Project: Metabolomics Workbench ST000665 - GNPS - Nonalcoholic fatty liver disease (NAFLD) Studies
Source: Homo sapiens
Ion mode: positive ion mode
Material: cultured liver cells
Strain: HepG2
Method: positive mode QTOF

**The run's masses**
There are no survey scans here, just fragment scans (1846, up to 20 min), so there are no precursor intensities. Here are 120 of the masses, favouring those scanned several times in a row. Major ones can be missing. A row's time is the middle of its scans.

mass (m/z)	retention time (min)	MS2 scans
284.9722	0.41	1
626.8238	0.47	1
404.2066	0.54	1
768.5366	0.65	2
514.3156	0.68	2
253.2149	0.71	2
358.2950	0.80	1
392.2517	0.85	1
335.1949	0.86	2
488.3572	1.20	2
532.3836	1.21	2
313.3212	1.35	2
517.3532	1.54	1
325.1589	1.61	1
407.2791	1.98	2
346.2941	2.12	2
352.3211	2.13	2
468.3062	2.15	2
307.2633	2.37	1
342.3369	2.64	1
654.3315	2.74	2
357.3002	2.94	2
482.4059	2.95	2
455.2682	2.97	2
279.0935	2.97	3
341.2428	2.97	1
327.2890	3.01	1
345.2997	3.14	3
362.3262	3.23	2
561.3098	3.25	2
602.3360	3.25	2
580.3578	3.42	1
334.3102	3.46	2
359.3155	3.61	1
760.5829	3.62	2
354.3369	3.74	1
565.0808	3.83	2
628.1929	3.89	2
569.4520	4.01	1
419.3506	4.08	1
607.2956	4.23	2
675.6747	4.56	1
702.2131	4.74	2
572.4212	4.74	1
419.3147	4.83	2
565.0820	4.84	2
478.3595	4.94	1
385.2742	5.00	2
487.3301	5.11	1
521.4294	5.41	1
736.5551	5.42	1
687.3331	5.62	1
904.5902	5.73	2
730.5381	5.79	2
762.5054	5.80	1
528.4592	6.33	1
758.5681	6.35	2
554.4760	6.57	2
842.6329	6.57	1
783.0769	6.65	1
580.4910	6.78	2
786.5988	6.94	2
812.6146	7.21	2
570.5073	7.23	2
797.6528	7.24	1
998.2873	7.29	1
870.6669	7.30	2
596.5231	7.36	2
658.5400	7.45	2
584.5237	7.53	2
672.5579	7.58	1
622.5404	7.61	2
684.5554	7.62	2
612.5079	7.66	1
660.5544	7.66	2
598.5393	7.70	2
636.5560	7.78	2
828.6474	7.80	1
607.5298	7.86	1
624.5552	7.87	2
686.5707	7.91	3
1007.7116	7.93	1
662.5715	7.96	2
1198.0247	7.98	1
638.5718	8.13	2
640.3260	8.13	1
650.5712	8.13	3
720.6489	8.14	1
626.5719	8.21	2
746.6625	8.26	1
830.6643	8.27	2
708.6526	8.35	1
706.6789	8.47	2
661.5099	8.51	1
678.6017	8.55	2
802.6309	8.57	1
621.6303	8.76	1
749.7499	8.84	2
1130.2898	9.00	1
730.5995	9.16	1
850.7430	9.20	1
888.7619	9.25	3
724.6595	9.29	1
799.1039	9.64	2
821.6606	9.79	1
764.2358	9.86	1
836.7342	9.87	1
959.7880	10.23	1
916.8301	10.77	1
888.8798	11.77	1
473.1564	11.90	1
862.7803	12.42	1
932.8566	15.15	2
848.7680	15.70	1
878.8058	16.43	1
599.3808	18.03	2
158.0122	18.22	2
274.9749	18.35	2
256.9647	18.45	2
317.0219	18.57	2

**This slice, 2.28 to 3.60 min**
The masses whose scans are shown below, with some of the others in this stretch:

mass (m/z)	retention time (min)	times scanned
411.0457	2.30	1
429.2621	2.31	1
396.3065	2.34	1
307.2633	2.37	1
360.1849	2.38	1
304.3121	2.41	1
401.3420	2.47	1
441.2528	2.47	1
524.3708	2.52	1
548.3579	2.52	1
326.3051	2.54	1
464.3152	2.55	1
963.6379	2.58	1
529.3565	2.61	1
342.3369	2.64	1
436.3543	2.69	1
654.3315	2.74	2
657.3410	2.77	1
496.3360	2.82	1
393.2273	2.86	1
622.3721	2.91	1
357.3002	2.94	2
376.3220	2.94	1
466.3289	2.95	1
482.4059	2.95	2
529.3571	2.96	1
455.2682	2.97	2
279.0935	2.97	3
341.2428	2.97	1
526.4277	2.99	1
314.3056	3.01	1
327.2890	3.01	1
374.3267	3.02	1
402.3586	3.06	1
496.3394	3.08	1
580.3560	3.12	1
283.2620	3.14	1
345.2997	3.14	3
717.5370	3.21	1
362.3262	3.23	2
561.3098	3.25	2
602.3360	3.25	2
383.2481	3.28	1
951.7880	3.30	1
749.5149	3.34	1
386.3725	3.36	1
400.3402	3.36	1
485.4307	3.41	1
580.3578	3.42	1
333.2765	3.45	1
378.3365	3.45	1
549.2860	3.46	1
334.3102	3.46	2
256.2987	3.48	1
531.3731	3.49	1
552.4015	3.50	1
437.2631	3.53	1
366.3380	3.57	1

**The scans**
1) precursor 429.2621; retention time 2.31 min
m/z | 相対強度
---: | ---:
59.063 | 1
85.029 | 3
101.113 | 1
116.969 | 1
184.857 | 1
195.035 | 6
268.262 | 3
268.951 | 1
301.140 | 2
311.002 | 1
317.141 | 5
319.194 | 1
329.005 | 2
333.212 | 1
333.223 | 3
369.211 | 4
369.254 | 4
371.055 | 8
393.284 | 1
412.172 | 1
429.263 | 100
Best ion formula, uncertain: C24H38NaO5+. Another ion of the same compound would help confirm this.

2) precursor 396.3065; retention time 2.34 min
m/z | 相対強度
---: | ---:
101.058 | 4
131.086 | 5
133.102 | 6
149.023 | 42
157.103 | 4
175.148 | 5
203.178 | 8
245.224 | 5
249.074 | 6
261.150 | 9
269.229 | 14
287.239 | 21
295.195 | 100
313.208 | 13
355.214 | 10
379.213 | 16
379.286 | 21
Best ion formula, uncertain: C23H42NO4+.

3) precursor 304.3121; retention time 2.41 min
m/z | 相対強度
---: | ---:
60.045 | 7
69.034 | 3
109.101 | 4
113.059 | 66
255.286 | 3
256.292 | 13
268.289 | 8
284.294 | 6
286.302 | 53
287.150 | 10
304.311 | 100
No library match. No formula scored well. Losses from the precursor: H2O to 286.302. Low-mass fragments fit 69.034 C4H5O+, 60.045 C2H6NO+.

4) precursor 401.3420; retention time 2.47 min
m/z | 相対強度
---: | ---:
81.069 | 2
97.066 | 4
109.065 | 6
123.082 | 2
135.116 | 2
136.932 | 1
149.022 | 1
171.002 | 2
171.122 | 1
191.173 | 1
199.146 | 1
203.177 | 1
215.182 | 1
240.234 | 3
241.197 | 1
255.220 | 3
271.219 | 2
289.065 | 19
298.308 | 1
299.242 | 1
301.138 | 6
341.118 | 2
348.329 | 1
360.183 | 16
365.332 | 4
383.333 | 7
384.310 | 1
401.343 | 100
Best ion formula, uncertain: C27H45O2+.

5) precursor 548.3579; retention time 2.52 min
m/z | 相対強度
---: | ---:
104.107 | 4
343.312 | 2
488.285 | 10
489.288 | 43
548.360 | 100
Best ion formula, uncertain: C26H54NNaO7P+. The selected precursor is its M+2 isotope peak.

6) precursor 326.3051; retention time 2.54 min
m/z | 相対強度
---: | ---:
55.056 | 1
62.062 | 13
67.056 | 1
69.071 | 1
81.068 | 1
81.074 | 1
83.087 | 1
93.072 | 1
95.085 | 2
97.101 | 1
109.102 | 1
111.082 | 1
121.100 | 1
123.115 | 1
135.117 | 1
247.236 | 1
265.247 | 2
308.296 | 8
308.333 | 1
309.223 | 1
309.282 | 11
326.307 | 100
Best ion formula, uncertain: C20H40NO2+. A better scan would help confirm this.

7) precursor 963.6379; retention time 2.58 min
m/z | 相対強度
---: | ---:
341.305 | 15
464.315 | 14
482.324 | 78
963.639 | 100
Composition C46H97N2O14P2+; not identified further. Class: Glycerophospholipids.
Assigned peaks: 341.305 C21H41O3+; 482.324 C23H49NO7P+; 963.639 C46H97N2O14P2+ precursor

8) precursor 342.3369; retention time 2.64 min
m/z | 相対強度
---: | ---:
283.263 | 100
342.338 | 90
Composition C21H44NO2+; not identified further. Class: Organonitrogen compounds.
Assigned peaks: 283.263 C18H35O2+ loss of C3H9N; 342.338 C21H44NO2+ precursor

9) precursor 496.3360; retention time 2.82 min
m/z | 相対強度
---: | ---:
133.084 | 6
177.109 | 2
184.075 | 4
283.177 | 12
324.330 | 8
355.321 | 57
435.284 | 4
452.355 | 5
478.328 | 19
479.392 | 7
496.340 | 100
Composition C24H51NO7P+; not identified further. Class: Glycerophospholipids.
Assigned peaks: 355.321 C22H43O3+; 478.328 C24H49NO6P+ loss of H2O; 496.340 C24H51NO7P+ precursor

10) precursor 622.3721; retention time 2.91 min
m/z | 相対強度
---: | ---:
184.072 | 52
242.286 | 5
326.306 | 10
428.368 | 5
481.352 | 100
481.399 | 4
Composition C30H57NO10P+; not identified further.
Assigned peaks: 242.286 C16H36N+; 326.306 C20H40NO2+; 481.352 C28H49O6+

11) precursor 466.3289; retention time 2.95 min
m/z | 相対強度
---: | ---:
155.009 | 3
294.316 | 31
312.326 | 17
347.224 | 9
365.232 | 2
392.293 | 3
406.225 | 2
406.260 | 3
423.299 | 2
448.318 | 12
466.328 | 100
C23H49NO6P+; most likely C23H48NO6P as [M+H]+. No structure assigned. Class: Glycerophospholipids.
Assigned peaks: 294.316 C20H40N+; 312.326 C20H42NO+; 392.293 C20H43NO4P+ loss of C3H6O2; 448.318 C23H47NO5P+ loss of H2O; 466.328 C23H49NO6P+ precursor

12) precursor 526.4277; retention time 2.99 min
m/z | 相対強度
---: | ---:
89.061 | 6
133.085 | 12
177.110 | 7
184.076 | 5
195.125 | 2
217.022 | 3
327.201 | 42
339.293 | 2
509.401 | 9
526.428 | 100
Precursor ion composition C34H56NO3+; no structure assigned.
Assigned peaks: 184.076 C12H10NO+; 509.401 C34H53O3+ loss of NH3; 526.428 C34H56NO3+ precursor

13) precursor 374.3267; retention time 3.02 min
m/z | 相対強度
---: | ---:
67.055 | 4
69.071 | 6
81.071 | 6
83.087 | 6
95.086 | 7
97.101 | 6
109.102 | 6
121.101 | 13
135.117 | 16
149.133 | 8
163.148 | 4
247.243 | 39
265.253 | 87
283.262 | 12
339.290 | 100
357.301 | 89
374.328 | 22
[M+NH4]+ of MG 18:1, C21H40O4.
Assigned peaks: 67.055 C5H7+; 81.071 C6H9+; 83.087 C6H11+; 95.086 C7H11+; 97.101 C7H13+; 109.102 C8H13+; 121.101 C9H13+; 135.117 C10H15+; 149.133 C11H17+; 163.148 C12H19+; 247.243 C18H31+; 265.253 C18H33O+; 283.262 C18H35O2+ loss of C3H9NO2; 339.290 C21H39O3+ loss of H2O + NH3; 357.301 C21H41O4+ loss of NH3; 374.328 C21H44NO4+ precursor

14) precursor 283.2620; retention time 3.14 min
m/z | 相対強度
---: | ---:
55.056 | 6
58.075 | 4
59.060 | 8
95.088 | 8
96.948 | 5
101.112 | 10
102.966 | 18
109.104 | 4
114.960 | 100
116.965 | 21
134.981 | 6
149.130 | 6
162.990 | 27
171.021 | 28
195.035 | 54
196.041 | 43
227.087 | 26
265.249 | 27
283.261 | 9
Best ion formula, uncertain: C18H35O2+. The call may need more than this one scan. Some main peaks are unassigned, so the spectrum may be mixed.

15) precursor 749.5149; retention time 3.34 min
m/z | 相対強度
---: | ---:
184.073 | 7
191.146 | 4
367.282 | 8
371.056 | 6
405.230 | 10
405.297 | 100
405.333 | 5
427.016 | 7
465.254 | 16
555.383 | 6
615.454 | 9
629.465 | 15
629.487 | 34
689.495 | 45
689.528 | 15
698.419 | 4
Best ion formula, uncertain: C38H73N2O12+.
Assigned peaks: 367.282 C17H39N2O6+; 405.230 C23H33O6+; 405.297 C20H41N2O6+; 405.333 C21H45N2O5+; 555.383 C26H55N2O10+; 629.465 C35H65O9+; 689.495 C36H69N2O10+ loss of C2H4O2

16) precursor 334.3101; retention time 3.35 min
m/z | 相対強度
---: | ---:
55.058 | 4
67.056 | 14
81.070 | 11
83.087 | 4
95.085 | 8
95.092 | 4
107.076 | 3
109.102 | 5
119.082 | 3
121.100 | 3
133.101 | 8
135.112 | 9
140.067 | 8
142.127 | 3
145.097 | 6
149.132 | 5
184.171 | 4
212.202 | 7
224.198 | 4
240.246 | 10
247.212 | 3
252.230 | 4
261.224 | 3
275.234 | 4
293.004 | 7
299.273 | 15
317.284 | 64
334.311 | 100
Composition C22H40NO+; not identified further.
Assigned peaks: 81.070 C6H9+; 83.087 C6H11+; 95.085 C7H11+; 109.102 C8H13+; 133.101 C10H13+; 149.132 C11H17+; 184.171 C11H22NO+; 212.202 C13H26NO+; 299.273 C22H35+ loss of H2O + NH3; 317.284 C22H37O+ loss of NH3; 334.311 C22H40NO+ precursor

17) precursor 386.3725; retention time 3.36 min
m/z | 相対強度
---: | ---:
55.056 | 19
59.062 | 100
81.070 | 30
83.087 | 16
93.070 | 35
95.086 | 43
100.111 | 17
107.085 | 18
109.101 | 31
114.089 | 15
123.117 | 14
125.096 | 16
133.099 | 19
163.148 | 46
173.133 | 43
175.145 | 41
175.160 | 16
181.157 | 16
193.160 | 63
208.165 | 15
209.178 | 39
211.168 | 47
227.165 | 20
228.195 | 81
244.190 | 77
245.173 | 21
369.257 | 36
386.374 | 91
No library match. No formula scored well. Low-mass fragments fit 173.133 C13H17+, 163.148 C12H19+, 123.117 C9H15+, 107.085 C8H11+, 95.086 C7H11+, 93.070 C7H9+, 81.070 C6H9+.

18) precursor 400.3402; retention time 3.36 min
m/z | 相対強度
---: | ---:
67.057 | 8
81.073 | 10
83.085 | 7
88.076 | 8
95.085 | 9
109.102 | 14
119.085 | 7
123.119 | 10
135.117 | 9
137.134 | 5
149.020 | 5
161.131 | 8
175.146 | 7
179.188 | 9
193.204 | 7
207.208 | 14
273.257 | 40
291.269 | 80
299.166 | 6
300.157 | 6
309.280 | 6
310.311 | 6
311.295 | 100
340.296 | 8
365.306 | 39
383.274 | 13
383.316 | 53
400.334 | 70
Composition C23H46NO4+; not identified further.
Assigned peaks: 83.085 C6H11+; 95.085 C7H11+; 109.102 C8H13+; 119.085 C9H11+; 135.117 C10H15+; 273.257 C20H33+; 291.269 C20H35O+; 309.280 C20H37O2+ loss of C3H9NO2; 310.311 C20H40NO+ loss of C3H6O3; 311.295 C20H39O2+ loss of C3H7NO2; 365.306 C23H41O3+ loss of H2O + NH3; 383.316 C23H43O4+ loss of NH3

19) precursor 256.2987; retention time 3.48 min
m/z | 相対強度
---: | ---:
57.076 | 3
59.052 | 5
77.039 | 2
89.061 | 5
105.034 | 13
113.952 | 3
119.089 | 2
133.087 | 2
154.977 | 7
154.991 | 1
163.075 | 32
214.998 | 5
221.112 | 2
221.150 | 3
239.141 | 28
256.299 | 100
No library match. No formula scored well.

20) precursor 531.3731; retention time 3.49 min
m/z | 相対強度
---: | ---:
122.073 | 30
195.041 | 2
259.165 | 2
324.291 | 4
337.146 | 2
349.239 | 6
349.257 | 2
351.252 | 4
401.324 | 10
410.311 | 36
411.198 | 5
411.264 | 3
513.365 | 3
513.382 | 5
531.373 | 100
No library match. Formula candidates: C26H51N4O7+ 0.11.

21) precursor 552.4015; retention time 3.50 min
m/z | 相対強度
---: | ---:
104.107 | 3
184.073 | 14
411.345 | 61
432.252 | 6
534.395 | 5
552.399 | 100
A weak lead: LPC 20:0, C28H58NO7P, [M+H]+.
Assigned peaks: 104.107 C5H14NO+; 184.073 C5H15NO4P+; 411.345 C25H47O4+; 534.395 C28H57NO6P+ loss of H2O; 552.399 C28H59NO7P+ precursor

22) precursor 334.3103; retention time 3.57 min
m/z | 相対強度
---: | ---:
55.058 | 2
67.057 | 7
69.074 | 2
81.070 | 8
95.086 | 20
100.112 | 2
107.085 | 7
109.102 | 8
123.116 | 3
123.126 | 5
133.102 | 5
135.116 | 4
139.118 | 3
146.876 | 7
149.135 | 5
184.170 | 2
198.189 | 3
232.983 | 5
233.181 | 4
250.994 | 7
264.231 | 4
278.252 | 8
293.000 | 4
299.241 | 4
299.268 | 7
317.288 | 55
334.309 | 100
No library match. No formula scored well. Low-mass fragments fit 133.102 C10H13+, 109.102 C8H13+, 107.085 C8H11+, 95.086 C7H11+, 81.070 C6H9+.

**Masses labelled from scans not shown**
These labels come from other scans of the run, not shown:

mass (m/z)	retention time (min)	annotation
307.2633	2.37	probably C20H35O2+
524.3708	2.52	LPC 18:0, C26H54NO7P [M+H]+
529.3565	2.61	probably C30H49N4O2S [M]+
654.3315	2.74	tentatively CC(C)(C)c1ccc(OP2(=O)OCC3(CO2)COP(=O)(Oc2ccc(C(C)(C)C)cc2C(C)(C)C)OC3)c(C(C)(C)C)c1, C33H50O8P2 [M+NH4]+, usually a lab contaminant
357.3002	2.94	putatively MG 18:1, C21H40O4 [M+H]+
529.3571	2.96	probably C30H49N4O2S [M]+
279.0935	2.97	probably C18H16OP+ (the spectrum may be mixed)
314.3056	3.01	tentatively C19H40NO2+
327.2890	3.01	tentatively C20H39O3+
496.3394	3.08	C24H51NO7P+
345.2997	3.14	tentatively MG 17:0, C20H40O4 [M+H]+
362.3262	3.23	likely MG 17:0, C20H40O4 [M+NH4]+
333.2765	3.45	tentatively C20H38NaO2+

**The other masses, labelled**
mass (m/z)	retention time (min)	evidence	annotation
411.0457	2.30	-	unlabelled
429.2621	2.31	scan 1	tentatively C24H38NaO5+
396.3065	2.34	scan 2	tentatively C23H42NO4+
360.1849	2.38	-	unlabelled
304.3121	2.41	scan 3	unlabelled
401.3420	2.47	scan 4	tentatively C27H45O2+
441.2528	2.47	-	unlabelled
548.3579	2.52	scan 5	perhaps an isotope peak of C26H54NNaO7P+
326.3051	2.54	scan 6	tentatively C20H40NO2+
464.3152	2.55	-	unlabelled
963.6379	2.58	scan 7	C46H97N2O14P2+
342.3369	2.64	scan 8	C21H44NO2+
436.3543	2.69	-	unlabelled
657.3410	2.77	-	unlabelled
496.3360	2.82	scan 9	C24H51NO7P+
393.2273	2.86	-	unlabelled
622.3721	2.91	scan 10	C30H57NO10P+
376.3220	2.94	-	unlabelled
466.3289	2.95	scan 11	probably C23H48NO6P [M+H]+
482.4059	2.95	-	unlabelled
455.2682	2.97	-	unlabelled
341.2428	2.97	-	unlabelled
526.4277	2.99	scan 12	C34H56NO3+
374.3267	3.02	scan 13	MG 18:1, C21H40O4 [M+NH4]+
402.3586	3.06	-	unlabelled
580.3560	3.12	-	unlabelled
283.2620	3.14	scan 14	tentatively C18H35O2+ (the spectrum may be mixed)
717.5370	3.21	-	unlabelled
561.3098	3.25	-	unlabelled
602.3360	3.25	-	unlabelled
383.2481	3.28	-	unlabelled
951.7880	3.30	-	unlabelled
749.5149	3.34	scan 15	tentatively C38H73N2O12+
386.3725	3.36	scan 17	unlabelled
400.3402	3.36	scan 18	C23H46NO4+
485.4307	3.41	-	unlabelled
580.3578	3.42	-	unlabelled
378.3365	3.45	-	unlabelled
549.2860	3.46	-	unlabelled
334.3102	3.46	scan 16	C22H40NO+
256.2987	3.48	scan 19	unlabelled
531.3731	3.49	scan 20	unlabelled
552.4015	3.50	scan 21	tentatively LPC 20:0, C28H58NO7P [M+H]+
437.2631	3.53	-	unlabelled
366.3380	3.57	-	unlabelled